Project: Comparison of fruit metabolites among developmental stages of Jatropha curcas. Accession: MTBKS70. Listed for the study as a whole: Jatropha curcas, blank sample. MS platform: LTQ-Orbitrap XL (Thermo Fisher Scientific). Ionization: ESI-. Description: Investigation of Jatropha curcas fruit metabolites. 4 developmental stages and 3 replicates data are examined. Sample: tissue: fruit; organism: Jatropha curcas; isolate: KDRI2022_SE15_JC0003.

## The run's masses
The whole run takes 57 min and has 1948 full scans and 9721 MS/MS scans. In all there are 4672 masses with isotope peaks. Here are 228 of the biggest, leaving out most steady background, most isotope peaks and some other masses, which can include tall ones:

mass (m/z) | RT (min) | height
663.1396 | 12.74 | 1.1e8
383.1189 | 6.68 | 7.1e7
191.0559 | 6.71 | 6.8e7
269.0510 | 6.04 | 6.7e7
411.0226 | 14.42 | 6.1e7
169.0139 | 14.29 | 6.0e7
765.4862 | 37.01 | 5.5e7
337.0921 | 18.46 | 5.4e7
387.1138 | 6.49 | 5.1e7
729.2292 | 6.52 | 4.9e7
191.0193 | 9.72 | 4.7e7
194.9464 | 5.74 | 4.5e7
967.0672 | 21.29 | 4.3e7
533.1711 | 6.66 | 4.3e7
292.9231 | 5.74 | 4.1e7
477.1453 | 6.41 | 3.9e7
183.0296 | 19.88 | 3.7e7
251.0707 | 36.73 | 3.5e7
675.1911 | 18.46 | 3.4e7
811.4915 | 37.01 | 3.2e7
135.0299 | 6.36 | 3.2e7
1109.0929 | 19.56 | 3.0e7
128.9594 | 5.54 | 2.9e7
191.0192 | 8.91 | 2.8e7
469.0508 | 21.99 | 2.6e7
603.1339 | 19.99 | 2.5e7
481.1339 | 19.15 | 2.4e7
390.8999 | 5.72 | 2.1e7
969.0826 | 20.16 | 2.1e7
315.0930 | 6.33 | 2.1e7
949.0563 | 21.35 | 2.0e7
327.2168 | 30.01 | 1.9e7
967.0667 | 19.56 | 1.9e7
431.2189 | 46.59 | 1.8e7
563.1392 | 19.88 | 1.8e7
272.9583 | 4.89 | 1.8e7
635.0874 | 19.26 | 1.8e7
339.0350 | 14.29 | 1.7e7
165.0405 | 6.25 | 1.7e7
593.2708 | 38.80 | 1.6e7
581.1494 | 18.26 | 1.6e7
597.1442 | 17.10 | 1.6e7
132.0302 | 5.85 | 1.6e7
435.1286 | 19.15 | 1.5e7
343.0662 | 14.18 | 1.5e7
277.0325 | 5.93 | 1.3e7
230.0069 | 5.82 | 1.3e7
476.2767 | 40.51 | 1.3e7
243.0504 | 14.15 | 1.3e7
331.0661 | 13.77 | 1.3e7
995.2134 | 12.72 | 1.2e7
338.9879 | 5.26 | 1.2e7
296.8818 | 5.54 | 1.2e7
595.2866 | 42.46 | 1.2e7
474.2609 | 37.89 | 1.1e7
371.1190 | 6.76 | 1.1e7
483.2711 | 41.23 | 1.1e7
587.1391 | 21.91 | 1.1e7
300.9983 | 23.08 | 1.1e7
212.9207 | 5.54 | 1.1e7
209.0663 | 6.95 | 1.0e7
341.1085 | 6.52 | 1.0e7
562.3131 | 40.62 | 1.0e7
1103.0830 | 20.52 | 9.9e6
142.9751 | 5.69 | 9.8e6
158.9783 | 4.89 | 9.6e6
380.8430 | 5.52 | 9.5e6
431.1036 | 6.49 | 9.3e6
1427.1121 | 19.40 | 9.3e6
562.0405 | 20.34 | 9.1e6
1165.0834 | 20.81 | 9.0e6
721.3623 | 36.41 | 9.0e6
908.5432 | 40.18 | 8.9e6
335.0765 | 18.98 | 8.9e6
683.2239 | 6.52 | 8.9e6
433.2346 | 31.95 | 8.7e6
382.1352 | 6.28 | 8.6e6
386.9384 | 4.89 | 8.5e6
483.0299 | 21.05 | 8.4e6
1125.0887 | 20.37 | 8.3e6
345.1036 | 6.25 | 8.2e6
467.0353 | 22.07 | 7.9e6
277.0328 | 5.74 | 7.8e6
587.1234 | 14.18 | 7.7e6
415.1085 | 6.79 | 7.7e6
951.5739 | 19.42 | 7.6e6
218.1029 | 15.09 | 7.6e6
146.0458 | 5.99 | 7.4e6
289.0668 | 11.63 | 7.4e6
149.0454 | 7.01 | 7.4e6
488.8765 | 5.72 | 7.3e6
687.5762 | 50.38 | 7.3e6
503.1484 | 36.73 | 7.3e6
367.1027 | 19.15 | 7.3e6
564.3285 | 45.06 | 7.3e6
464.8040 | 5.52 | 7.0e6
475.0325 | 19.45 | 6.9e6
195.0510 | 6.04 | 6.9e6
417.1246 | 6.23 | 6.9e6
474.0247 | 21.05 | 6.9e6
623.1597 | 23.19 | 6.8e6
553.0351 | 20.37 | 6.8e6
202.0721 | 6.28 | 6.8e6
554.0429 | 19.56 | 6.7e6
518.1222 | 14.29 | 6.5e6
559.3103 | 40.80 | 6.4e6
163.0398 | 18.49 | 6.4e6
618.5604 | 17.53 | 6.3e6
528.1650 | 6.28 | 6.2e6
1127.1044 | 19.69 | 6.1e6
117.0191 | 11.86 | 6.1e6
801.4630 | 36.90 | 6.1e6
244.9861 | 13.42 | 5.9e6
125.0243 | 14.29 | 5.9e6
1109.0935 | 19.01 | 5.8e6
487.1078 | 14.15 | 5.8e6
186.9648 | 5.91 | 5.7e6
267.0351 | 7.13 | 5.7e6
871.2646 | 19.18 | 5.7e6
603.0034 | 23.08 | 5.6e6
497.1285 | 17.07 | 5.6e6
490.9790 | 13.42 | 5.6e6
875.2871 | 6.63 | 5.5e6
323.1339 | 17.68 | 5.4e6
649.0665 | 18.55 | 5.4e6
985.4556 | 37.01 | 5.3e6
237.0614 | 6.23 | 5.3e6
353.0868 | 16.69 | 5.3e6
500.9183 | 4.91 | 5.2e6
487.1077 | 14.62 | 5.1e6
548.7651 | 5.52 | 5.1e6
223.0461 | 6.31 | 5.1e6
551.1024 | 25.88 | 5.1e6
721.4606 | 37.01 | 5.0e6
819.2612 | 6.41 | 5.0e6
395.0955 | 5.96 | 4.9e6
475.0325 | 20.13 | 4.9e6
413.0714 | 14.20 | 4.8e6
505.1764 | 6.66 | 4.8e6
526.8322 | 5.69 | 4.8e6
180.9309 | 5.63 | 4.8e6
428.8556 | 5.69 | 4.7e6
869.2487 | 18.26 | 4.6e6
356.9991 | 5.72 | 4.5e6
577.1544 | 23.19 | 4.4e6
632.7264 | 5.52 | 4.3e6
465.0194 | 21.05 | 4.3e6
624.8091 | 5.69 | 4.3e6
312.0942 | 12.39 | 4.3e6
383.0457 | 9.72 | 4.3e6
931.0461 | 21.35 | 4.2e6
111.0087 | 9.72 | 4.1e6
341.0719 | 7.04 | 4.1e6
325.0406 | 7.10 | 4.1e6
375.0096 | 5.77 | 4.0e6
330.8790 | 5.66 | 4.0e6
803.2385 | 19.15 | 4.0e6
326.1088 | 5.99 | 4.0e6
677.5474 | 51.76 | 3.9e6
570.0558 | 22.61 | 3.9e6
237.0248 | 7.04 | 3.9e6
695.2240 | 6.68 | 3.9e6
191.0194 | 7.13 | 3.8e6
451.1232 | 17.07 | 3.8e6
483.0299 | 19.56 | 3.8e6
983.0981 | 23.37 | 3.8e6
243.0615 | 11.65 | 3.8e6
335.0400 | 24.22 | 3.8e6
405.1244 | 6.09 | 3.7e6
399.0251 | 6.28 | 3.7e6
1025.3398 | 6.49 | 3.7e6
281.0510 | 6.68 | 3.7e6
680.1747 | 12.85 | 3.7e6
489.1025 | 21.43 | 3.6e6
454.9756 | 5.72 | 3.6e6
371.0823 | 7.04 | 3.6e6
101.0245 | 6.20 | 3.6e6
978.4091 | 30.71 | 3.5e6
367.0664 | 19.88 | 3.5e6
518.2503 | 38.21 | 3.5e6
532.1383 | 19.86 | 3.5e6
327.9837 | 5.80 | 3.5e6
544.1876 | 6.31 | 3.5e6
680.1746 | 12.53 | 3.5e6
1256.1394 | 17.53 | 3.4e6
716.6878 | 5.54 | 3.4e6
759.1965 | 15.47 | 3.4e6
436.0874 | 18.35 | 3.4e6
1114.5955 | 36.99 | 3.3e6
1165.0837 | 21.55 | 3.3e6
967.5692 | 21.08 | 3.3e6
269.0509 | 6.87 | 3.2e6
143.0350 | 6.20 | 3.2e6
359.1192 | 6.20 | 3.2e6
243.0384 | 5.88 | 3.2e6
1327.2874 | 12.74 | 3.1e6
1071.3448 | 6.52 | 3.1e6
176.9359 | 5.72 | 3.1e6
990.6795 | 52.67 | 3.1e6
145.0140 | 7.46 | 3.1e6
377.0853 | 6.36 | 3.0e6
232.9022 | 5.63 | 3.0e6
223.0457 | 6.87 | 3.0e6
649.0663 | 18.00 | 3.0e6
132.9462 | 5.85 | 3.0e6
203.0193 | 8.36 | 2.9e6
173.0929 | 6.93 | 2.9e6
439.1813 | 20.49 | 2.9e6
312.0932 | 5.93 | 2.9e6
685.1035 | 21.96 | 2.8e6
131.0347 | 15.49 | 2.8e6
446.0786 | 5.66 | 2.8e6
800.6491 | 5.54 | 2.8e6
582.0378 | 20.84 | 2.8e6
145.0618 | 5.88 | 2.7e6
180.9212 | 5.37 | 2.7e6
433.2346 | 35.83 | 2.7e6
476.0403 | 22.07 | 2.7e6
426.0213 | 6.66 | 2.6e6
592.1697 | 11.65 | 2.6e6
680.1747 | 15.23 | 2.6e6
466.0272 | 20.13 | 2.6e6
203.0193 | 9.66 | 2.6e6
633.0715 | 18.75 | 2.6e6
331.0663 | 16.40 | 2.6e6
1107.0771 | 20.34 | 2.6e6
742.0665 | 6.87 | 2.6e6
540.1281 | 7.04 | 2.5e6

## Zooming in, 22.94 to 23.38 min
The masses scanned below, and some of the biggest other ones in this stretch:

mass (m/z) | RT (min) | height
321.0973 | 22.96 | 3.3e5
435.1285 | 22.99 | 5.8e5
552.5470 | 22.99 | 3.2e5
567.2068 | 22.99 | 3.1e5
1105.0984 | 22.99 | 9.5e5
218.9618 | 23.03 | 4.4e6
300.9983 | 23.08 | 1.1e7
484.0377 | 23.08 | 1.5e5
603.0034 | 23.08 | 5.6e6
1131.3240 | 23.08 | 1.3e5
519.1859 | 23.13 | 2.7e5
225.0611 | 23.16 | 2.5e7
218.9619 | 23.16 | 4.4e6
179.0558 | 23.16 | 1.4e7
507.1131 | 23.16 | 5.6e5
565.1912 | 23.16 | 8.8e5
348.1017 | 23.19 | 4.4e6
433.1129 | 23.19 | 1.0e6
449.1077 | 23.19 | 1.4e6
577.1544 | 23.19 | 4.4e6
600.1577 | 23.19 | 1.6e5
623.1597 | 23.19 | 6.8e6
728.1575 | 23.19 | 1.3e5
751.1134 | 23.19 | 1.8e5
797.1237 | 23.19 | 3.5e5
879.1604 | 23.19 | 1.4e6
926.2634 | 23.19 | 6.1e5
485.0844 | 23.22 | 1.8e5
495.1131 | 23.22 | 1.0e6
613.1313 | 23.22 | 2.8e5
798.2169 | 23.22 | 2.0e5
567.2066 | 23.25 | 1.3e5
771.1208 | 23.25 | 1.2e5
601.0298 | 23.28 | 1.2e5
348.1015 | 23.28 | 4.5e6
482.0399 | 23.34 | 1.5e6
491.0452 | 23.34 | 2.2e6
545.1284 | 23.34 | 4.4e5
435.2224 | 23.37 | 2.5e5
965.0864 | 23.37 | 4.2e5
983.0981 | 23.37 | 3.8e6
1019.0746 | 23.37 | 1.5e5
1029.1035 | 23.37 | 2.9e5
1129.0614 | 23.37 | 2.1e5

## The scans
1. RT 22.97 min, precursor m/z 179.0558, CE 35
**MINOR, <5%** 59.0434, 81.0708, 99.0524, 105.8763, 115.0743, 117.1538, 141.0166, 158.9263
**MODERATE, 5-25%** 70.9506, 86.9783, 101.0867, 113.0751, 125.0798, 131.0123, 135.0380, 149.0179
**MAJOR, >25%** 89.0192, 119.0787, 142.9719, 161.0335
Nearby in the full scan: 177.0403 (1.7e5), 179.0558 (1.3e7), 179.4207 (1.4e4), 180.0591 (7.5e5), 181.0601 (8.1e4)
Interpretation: Ion formula probably C6H11O6-. A better scan would help confirm this. Much of the strong signal is not assigned to this ion.

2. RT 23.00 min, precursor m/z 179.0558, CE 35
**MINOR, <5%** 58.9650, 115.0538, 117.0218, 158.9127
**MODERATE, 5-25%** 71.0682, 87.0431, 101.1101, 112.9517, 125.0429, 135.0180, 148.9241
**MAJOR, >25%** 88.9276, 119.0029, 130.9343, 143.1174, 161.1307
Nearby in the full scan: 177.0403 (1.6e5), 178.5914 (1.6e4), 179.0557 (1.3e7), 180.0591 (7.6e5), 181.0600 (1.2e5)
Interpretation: Ion formula probably C6H11O6-. A better scan would help confirm this. Much of the strong signal is not assigned to this ion.

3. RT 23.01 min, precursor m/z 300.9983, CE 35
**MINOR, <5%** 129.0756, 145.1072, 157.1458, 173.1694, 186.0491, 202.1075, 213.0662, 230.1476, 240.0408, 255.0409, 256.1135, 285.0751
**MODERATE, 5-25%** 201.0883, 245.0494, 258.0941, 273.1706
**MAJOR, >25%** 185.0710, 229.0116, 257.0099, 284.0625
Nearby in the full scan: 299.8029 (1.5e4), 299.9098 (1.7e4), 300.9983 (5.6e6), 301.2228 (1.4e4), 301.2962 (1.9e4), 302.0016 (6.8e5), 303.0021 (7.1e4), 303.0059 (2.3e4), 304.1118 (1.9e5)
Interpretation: Tentatively Ellagic acid, O=c1oc2c(O)c(O)cc3c(=O)oc4c(O)c(O)cc1c4c23 (C14H6O8, [M-H]-).

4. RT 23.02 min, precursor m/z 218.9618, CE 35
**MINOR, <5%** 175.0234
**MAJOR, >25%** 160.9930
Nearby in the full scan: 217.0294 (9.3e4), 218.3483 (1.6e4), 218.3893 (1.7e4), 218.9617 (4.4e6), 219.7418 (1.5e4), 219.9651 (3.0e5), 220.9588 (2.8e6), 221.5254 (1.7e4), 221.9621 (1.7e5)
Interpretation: Ion formula probably C8H5Cl2O3-. A better scan would help confirm this. Much of the strong signal is not assigned to this ion.

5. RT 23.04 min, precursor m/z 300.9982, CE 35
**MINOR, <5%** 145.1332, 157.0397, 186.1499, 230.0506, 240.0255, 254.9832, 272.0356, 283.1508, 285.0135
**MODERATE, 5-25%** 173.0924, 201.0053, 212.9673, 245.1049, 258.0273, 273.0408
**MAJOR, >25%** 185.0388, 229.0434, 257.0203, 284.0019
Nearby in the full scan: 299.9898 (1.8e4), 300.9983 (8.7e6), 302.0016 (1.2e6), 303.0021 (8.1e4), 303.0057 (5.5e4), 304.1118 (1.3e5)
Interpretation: The ion is C14H5O8-. A better scan would help confirm this. Much of the strong signal is not assigned to this ion.

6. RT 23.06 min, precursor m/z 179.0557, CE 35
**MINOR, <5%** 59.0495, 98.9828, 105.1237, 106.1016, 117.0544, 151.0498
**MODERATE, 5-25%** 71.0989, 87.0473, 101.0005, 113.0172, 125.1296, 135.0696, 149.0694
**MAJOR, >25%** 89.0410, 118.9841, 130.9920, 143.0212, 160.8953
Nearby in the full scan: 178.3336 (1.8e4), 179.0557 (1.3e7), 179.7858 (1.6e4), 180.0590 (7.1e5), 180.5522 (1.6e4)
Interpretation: Ion formula probably C6H11O6-. A better scan would help confirm this. Much of the strong signal is not assigned to this ion.

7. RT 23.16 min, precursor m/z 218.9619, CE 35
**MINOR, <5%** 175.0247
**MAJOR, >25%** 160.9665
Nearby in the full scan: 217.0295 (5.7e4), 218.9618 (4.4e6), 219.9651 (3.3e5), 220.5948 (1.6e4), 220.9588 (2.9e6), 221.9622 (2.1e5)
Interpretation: The ion is C8H5Cl2O3-. A better scan would help confirm this. Much of the strong signal is not assigned to this ion.

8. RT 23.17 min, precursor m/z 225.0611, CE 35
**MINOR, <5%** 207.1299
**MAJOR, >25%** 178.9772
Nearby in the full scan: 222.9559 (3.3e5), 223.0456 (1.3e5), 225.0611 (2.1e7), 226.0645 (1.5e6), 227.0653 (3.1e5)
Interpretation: Ion formula probably C7H13O8-. A better scan would help confirm this. Much of the strong signal is not assigned to this ion.

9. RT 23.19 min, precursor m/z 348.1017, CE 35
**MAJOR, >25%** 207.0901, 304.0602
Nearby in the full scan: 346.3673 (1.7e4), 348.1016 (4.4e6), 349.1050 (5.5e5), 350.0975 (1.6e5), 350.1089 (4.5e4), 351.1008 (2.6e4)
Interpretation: [M-H]- of C16H19N3O4S; a weak lead is Ampicillin, CC1(C)SC2C(NC(=O)C(N)c3ccccc3)C(=O)N2C1C(=O)O or something close to it. A better scan would help confirm this.

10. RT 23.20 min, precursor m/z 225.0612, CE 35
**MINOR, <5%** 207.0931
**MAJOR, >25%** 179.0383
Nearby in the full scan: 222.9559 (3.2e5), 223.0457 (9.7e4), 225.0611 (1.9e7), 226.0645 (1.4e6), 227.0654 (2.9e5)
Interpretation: Ion formula probably C7H13O8-. A better scan would help confirm this. Much of the strong signal is not assigned to this ion.

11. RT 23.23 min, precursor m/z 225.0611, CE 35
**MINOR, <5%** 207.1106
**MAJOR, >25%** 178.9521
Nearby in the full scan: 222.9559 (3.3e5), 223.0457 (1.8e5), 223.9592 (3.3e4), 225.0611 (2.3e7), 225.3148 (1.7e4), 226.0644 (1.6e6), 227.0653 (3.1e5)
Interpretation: Ion formula probably C7H13O8-. A better scan would help confirm this. Much of the strong signal is not assigned to this ion.

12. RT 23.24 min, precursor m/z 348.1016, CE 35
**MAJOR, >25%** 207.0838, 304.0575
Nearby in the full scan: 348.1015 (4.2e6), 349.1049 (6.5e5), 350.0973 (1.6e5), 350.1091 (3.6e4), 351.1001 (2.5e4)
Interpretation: [M-H]- of C16H19N3O4S; a weak lead is Ampicillin, CC1(C)SC2C(NC(=O)C(N)c3ccccc3)C(=O)N2C1C(=O)O or something close to it. A better scan would help confirm this.
Peak formulas, by exact mass: 207.0838 C12H15OS- (loss of C4H3N3O3)

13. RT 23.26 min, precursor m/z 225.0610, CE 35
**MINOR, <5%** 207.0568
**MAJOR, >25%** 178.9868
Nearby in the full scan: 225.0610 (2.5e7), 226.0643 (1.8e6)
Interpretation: Ion formula probably C7H13O8-. A better scan would help confirm this. Much of the strong signal is not assigned to this ion.

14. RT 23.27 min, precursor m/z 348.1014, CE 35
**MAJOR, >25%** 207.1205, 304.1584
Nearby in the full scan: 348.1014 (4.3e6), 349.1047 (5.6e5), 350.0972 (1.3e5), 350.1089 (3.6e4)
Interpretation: Ion formula probably C16H18N3O4S-. A better scan would help confirm this. Much of the strong signal is not assigned to this ion.

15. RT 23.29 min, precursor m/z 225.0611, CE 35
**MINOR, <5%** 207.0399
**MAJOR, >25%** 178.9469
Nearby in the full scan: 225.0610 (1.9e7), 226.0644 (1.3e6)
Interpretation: Ion formula probably C7H13O8-. A better scan would help confirm this. Much of the strong signal is not assigned to this ion.

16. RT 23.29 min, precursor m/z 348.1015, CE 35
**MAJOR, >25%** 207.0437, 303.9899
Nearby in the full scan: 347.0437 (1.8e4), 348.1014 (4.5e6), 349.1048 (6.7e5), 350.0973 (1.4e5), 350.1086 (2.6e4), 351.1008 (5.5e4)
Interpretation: [M-H]- of C16H19N3O4S; a weak lead is Ampicillin, CC1(C)SC2C(NC(=O)C(N)c3ccccc3)C(=O)N2C1C(=O)O or something close to it. A better scan would help confirm this.

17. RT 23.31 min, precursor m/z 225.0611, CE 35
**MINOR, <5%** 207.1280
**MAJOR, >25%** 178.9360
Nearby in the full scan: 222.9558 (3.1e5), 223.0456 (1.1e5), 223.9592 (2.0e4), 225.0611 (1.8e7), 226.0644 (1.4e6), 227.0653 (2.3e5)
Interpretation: Ion formula probably C7H13O8-. Much of the strong signal is not assigned to this ion.

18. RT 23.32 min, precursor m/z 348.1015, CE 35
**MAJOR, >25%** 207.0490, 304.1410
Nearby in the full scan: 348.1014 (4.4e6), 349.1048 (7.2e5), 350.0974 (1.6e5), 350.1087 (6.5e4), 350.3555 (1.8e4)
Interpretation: [M-H]- of C16H19N3O4S; a weak lead is Ampicillin, CC1(C)SC2C(NC(=O)C(N)c3ccccc3)C(=O)N2C1C(=O)O or something close to it. A better scan would help confirm this.
Peak formulas, by exact mass: 207.0490 C11H11O2S- (loss of C5H7N3O2)

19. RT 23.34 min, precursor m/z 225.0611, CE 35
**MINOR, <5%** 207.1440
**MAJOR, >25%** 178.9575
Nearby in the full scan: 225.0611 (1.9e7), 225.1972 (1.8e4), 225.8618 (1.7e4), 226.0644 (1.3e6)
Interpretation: Ion formula probably C7H13O8-. Much of the strong signal is not assigned to this ion.

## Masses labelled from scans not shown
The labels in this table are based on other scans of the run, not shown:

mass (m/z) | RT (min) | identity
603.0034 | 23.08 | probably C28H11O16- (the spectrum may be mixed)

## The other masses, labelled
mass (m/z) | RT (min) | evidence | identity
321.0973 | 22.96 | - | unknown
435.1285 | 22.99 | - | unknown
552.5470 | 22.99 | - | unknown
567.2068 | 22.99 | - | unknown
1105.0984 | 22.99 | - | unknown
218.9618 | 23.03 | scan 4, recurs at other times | tentatively C8H5Cl2O3- (the spectrum may be mixed) (perhaps background, or a peak's tail)
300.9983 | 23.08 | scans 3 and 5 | tentatively Ellagic acid, C14H6O8 [M-H]-
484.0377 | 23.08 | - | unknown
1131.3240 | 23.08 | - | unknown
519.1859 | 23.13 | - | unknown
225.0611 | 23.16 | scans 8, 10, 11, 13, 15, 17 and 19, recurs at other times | tentatively C7H13O8- (the spectrum may be mixed) (perhaps background, or a peak's tail)
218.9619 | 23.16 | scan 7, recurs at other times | probably C8H5Cl2O3- (the spectrum may be mixed) (perhaps background, or a peak's tail)
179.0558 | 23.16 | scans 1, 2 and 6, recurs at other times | tentatively C6H11O6- (the spectrum may be mixed) (perhaps background, or a peak's tail)
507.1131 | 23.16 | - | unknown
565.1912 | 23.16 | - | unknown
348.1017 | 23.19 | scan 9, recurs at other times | tentatively Ampicillin or an isomer, C16H19N3O4S [M-H]- (perhaps background, or a peak's tail)
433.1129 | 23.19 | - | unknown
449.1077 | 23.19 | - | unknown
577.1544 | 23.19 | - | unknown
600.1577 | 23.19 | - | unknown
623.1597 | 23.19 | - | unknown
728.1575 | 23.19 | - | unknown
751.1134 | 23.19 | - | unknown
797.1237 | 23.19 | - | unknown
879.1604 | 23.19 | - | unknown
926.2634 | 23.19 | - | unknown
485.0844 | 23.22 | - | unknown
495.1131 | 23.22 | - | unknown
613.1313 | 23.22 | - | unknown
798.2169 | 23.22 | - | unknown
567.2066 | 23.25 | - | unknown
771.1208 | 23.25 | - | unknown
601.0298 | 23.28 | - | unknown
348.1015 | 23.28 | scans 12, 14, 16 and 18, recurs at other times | tentatively Ampicillin or an isomer, C16H19N3O4S [M-H]- (perhaps background, or a peak's tail)
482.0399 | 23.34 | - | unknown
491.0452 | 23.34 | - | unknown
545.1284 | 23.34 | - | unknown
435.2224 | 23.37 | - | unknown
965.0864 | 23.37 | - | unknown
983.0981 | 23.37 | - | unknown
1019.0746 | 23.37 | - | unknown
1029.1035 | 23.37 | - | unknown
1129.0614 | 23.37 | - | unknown